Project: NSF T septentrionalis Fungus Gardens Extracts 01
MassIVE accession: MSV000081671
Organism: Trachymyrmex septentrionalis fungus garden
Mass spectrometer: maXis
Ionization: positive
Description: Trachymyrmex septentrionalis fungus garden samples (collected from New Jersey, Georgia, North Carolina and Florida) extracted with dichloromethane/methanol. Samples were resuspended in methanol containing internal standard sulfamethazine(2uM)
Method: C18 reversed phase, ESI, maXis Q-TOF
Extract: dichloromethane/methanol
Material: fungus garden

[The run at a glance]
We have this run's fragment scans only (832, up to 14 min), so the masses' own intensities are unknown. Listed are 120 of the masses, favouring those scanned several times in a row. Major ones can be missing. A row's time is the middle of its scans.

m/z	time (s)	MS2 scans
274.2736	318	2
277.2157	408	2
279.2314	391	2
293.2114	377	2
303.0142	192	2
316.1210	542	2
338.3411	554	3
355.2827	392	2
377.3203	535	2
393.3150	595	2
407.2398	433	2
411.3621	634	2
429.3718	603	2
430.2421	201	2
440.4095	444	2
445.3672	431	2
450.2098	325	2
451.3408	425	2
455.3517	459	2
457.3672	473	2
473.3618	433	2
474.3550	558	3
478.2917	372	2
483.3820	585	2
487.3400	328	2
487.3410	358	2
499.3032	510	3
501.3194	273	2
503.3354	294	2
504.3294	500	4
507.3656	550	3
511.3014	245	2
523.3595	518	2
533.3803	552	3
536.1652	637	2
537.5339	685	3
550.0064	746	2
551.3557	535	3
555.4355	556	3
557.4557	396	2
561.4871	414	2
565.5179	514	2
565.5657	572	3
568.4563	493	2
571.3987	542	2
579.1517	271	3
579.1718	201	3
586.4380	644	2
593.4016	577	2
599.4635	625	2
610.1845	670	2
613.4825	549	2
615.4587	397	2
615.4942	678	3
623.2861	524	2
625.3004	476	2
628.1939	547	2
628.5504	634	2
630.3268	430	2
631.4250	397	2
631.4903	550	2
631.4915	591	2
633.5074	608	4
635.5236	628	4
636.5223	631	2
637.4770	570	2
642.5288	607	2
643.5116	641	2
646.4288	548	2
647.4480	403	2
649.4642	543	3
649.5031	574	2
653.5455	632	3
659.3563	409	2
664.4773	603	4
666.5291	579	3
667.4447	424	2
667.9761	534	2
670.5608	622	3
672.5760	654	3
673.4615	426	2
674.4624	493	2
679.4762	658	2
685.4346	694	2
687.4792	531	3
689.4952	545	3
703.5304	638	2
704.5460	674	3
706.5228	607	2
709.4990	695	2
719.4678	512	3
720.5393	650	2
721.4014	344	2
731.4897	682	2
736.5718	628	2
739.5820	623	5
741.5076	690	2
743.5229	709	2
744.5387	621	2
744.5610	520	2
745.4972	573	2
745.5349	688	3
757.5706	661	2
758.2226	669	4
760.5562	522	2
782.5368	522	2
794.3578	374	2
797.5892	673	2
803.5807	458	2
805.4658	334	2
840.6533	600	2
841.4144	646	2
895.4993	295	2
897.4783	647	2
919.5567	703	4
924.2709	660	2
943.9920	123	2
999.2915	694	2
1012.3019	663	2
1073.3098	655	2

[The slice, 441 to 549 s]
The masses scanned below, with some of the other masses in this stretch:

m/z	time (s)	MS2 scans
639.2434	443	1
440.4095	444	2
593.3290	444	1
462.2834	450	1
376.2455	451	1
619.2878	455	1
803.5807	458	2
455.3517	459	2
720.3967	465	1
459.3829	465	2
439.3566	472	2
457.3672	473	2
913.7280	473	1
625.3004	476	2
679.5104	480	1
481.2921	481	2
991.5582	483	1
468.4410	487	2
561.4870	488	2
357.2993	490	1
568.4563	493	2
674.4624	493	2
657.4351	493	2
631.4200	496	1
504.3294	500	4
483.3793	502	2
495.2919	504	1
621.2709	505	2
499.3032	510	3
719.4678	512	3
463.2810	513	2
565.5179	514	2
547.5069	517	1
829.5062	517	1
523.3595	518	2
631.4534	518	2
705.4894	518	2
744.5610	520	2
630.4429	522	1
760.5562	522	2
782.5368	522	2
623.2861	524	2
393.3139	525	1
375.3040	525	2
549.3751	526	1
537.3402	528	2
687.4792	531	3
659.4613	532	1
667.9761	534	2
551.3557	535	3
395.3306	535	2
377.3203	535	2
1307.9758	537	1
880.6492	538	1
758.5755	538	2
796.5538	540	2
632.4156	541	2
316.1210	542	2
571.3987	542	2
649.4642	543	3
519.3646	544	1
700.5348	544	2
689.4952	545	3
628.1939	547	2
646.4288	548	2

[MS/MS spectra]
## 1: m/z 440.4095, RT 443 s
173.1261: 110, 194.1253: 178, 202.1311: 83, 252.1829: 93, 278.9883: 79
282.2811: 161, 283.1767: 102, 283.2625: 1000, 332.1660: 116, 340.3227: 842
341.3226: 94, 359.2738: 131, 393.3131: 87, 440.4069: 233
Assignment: Best ion formula, uncertain: C27H54NO3+.

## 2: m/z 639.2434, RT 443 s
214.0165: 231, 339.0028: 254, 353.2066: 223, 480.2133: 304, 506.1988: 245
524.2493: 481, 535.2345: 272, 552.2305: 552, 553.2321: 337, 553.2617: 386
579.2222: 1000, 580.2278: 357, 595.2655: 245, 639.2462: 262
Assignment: Ion formula C35H35N4O8+; adduct and structure open. This scan alone may not settle the call.

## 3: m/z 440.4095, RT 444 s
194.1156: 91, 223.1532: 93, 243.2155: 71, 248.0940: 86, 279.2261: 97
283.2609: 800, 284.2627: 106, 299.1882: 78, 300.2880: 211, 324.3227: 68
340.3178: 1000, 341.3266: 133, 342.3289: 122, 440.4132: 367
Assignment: Best ion formula, uncertain: C27H54NO3+. This scan alone may not settle the call.

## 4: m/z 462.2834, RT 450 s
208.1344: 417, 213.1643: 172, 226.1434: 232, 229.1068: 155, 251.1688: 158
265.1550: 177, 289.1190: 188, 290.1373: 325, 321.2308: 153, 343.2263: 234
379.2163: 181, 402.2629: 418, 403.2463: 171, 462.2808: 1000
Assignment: Best ion formula, uncertain: C24H41NNaO6+. This scan alone may not settle the call.
Peak formulas, by exact mass:
  213.1643: C16H21+
  226.1434: C12H20NO3+
  229.1068: C11H17O5+
  290.1373: C14H21NNaO4+
  321.2308: C19H31NO3+•
  343.2263: C22H31O3+
  462.2808: precursor

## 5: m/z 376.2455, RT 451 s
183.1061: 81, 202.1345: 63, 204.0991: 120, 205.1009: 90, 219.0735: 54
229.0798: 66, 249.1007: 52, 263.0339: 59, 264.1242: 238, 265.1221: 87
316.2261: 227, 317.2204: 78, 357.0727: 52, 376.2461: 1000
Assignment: Best ion formula, uncertain: C20H35NNaO4+. This scan alone may not settle the call.

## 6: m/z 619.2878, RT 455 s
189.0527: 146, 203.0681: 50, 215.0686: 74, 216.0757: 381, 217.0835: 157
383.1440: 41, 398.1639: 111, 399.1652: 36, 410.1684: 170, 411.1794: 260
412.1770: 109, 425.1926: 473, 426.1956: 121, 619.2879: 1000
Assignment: C34H44NaO9+; most likely C34H44O9 as [M+Na]+. No structure assigned.
Peak formulas, by exact mass:
  189.0527: C9H10NaO3+
  203.0681: C10H12NaO3+
  215.0686: C11H12NaO3+
  216.0757: C11H13NaO3+•
  217.0835: C11H14NaO3+
  410.1684: C22H27NaO6+•
  425.1926: C23H30NaO6+
  619.2879: precursor
Candidates for C34H44O9 [M+Na]+, with the chance of each:
  CC=Cc1cc(OC)c(OC(C)Cc2cc(OC)c(OC(C)Cc3cc(OC)c(OC)c(OC)c3)c(OC)c2)c(OC)c1 32%
  other 68%

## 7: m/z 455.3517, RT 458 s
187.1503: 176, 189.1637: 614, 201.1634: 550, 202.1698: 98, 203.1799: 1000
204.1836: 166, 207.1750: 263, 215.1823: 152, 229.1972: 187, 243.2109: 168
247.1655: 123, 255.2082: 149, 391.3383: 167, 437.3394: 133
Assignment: C30H47O3+; most likely C30H46O3 as [M+H]+. No structure assigned.
Peak formulas, by exact mass:
  189.1637: C14H21+
  201.1634: C15H21+
  203.1799: C15H23+
  207.1750: C14H23O+
  243.2109: C18H27+
  437.3394: C30H45O2+

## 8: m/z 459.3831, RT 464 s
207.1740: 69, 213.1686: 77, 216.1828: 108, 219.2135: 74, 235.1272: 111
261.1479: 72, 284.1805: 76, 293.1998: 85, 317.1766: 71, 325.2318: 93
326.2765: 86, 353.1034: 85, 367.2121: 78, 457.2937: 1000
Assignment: Best ion formula, uncertain: C30H51O3+. Much of the strong signal is not assigned to this ion.

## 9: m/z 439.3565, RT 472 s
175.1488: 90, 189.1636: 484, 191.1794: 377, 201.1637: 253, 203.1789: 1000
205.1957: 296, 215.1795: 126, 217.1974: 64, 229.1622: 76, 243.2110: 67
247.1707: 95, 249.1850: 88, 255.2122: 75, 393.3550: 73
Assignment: Ion formula C30H47O2+; adduct and structure open. Class: Prenol lipids.
Peak formulas, by exact mass:
  175.1488: C13H19+
  189.1636: C14H21+
  191.1794: C14H23+
  201.1637: C15H21+
  203.1789: C15H23+
  205.1957: C15H25+
  215.1795: C16H23+
  243.2110: C18H27+
  249.1850: C16H25O2+

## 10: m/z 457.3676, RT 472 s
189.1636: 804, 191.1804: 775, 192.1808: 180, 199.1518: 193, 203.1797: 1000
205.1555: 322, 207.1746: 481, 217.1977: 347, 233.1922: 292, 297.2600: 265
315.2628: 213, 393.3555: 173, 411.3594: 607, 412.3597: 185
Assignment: Ion formula C30H49O3+; adduct and structure open. This scan alone may not settle the call.

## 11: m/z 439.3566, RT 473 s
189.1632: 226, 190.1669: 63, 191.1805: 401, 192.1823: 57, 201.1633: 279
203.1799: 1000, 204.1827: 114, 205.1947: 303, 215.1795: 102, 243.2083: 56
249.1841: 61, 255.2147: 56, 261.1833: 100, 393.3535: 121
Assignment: Ion formula C30H47O2+; adduct and structure open. Class: Prenol lipids.
Peak formulas, by exact mass:
  189.1632: C14H21+
  201.1633: C15H21+
  203.1799: C15H23+
  205.1947: C15H25+
  215.1795: C16H23+
  249.1841: C16H25O2+

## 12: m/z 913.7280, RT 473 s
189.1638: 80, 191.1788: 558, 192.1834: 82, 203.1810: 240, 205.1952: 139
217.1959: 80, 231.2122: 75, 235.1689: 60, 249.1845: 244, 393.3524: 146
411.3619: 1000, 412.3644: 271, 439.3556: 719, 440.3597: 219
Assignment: Ion formula C60H97O6+; adduct and structure open.
Peak formulas, by exact mass:
  189.1638: C14H21+
  191.1788: C14H23+
  205.1952: C15H25+
  217.1959: C16H25+
  235.1689: C15H23O2+
  249.1845: C16H25O2+
  393.3524: C29H45+
  411.3619: C29H47O+
  439.3556: C30H47O2+

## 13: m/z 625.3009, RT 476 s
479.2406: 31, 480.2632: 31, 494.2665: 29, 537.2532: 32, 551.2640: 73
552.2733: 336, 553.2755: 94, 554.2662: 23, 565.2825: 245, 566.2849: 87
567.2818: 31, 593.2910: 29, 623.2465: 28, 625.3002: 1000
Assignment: Best ion formula, uncertain: C36H41N4O6+. Class: Tetrapyrroles and derivatives.
Peak formulas, by exact mass:
  480.2632: C31H34N3O2+
  551.2640: C33H35N4O4+
  552.2733: C35H38NO5+
  554.2662: C33H36N3O5+
  565.2825: C34H37N4O4+
  625.3002: precursor
Candidates for C36H40N4O6 [M+H]+, with the chance of each:
  CCC1=C(C)C(=O)N2CCn3c(c(C)c(CCC(=O)O)c3C=c3[nH]c4c(c3CCC(=O)O)CCCC3=C(CC)C(=O)N=C3C=4)C=C12 38%
  CCC1=C(C)c2cc3[nH]c(cc4nc(c5c6[nH]c(cc1n2)c(C)c6=C(O)C5(C)C(=O)OC)C(CCC(=O)OC)C4C)c(C)c3=CO 13%
  other 49%

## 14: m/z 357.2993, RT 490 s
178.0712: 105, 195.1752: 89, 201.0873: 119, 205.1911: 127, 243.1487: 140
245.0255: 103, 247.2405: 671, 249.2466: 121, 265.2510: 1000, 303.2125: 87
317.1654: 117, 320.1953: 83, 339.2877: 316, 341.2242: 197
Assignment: C21H41O4+; most likely C21H40O4 as [M+H]+. No structure assigned.

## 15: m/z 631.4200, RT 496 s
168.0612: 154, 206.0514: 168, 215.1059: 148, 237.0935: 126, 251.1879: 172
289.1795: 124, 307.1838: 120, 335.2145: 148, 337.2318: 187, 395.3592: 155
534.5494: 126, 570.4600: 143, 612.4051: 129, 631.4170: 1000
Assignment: Best ion formula, uncertain: C35H60NaO8+. Another ion of the same compound would help confirm this.

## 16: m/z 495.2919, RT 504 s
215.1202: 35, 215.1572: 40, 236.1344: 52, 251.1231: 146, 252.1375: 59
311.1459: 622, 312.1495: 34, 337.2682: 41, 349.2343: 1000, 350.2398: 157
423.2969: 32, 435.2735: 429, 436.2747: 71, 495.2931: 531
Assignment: Best ion formula, uncertain: C25H44NaO8+.
Peak formulas, by exact mass:
  311.1459: C14H24NaO6+
  349.2343: C19H34NaO4+
  435.2735: C25H39O6+
  495.2931: precursor

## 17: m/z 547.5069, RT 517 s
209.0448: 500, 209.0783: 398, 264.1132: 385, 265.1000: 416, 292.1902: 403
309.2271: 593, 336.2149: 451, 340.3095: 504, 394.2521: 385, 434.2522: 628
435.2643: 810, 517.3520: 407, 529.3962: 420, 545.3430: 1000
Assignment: Best ion formula, uncertain: C36H67O3+. This scan alone may not settle the call. Much of the strong signal is not assigned to this ion.

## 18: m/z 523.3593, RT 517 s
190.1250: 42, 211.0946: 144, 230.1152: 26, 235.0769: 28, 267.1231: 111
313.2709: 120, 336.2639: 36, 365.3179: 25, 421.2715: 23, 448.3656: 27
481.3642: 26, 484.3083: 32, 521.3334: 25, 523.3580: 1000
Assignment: Best ion formula, uncertain: C28H52NaO7+. Another ion of the same compound would help confirm this.

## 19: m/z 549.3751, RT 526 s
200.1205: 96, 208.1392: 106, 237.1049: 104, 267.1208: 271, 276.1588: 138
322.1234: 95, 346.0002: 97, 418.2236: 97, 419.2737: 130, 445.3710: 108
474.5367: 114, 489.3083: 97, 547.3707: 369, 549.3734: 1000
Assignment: Ion formula C30H54NaO7+; adduct and structure open. Another ion of the same compound would help confirm this.

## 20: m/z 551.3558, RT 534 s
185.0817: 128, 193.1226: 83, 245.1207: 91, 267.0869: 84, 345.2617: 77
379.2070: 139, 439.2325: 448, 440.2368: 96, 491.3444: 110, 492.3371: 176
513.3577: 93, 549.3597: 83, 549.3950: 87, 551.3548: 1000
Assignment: Best ion formula, uncertain: C29H52NaO8+. This scan alone may not settle the call.

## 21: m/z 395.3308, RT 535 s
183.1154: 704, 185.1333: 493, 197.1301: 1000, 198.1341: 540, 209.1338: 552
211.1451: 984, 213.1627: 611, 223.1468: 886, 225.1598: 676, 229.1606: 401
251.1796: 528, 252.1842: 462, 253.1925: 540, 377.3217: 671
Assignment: Best ion formula, uncertain: C28H43O+. Much of the strong signal is not assigned to this ion.

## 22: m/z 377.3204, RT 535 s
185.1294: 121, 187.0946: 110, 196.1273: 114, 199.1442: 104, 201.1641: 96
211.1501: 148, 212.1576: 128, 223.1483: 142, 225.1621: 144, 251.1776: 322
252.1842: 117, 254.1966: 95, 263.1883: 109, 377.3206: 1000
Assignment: Best ion formula, uncertain: C28H41+.

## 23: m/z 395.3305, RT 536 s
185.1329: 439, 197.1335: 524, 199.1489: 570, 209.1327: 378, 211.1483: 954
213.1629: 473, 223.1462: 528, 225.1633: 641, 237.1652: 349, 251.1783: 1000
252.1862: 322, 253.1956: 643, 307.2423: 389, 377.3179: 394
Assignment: Ion formula C28H43O+; adduct and structure open.
Peak formulas, by exact mass:
  185.1329: C14H17+
  199.1489: C15H19+
  209.1327: C16H17+
  211.1483: C16H19+
  213.1629: C16H21+
  225.1633: C17H21+
  251.1783: C19H23+
  252.1862: C19H24+•
  253.1956: C19H25+
  307.2423: C23H31+

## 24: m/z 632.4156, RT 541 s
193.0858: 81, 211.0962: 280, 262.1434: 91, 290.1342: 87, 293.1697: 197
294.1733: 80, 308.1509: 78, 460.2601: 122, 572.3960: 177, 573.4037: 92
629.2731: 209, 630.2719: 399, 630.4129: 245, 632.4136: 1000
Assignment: Best ion formula, uncertain: C36H58NO8+. This scan alone may not settle the call.

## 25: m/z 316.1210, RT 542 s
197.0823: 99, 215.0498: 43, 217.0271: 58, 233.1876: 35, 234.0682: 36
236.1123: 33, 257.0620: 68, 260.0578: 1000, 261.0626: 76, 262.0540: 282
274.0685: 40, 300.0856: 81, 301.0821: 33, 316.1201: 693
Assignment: [M+H]+ of C17H18ClN3O; best candidate, uncertain: Bumetrizole, Cc1cc(-n2nc3ccc(Cl)cc3n2)c(O)c(C(C)(C)C)c1. This scan alone may not settle the call.
Peak formulas, by exact mass:
  260.0578: C13H11ClN3O+
  316.1201: precursor
Candidates for C17H18ClN3O [M+H]+, with the chance of each:
  Bumetrizole, Cc1cc(-n2nc3ccc(Cl)cc3n2)c(O)c(C(C)(C)C)c1 58%
  other 42%

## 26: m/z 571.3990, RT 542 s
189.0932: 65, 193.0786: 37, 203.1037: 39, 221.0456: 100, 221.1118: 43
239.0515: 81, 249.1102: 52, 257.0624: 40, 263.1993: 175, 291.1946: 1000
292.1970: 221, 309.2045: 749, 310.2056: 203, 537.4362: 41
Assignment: C35H55O6+; most likely C35H54O6 as [M+H]+. No structure assigned. Class: Benzene and substituted derivatives.
Peak formulas, by exact mass:
  263.1993: C17H27O2+
  291.1946: C18H27O3+
  309.2045: C18H29O4+

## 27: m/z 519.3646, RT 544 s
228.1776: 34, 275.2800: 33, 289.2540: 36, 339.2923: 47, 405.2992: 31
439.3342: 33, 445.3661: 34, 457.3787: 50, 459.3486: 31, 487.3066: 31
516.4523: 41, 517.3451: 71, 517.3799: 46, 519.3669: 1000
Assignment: Best ion formula, uncertain: C29H52NaO6+. Another ion of the same compound would help confirm this.

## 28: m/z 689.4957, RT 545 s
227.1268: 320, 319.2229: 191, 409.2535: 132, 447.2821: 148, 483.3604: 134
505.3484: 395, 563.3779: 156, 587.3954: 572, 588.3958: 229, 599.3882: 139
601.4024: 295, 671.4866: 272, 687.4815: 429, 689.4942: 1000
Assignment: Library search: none. No confident formula. Precursor loses H2O to 671.4866.

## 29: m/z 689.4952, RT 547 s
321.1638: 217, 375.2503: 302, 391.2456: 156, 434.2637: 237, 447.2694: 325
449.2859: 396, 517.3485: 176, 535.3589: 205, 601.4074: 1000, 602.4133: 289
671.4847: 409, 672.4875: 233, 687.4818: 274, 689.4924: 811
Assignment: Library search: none. No confident formula. Precursor loses H2O to 671.4847.

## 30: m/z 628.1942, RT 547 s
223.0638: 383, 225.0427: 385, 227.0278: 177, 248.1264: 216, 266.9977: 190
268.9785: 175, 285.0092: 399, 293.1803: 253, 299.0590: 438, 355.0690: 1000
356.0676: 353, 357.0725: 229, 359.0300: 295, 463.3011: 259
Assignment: Reads as siloxane background ion.

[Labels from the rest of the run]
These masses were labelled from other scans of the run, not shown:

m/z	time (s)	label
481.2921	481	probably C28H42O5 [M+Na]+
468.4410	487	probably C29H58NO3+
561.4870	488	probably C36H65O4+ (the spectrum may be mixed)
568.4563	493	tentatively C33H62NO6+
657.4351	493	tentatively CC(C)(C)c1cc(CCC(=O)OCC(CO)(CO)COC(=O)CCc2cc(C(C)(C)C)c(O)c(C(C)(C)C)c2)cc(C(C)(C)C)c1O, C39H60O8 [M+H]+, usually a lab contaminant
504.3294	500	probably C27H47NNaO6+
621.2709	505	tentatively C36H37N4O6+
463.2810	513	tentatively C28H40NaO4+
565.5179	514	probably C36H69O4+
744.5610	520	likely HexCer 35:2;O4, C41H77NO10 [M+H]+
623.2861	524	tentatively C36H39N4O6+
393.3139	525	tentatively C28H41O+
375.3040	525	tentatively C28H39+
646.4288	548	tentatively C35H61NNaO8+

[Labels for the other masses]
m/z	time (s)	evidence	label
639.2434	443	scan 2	probably C35H35N4O8+
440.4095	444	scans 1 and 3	tentatively C27H54NO3+
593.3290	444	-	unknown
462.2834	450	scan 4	tentatively C24H41NNaO6+
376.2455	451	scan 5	tentatively C20H35NNaO4+
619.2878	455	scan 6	probably C34H44O9 [M+Na]+
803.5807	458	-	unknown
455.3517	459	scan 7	probably C30H46O3 [M+H]+
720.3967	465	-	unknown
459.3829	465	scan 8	tentatively C30H51O3+ (the spectrum may be mixed)
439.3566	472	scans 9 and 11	C30H47O2+
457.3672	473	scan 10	probably C30H49O3+
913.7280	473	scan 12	C60H97O6+
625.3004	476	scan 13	tentatively C36H41N4O6+
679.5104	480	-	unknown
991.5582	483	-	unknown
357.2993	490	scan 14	probably C21H40O4 [M+H]+
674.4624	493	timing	probably [M+NH4]+ of the molecule that gives 657.4351 (C39H60O8), usually a lab contaminant
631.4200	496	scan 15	tentatively C35H60NaO8+
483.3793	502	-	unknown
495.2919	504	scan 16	tentatively C25H44NaO8+
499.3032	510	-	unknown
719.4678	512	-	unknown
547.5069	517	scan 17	tentatively C36H67O3+ (the spectrum may be mixed)
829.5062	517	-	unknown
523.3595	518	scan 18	tentatively C28H52NaO7+
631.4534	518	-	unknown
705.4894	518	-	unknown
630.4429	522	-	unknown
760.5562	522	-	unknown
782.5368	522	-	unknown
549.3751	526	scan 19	probably C30H54NaO7+
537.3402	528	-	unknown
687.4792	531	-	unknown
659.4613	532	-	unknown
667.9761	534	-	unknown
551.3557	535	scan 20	tentatively C29H52NaO8+
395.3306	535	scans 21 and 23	tentatively C28H43O+ (the spectrum may be mixed)
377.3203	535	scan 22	tentatively C28H41+
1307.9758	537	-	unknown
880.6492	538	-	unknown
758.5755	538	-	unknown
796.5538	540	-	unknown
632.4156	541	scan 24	tentatively C36H58NO8+
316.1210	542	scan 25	tentatively Bumetrizole, C17H18ClN3O [M+H]+, usually a lab contaminant
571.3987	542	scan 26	probably C35H54O6 [M+H]+
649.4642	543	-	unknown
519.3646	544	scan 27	tentatively C29H52NaO6+
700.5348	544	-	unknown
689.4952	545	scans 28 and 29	unknown
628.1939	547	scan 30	probably a siloxane background ion

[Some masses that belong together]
- At 493 s, 2 masses probably come from one molecule, tentatively CC(C)(C)c1cc(CCC(=O)OCC(CO)(CO)COC(=O)CCc2cc(C(C)(C)C)c(O)c(C(C)(C)C)c2)cc(C(C)(C)C)c1O (C39H60O8), usually a lab contaminant: 657.4351 [M+H]+ and 674.4624 [M+NH4]+.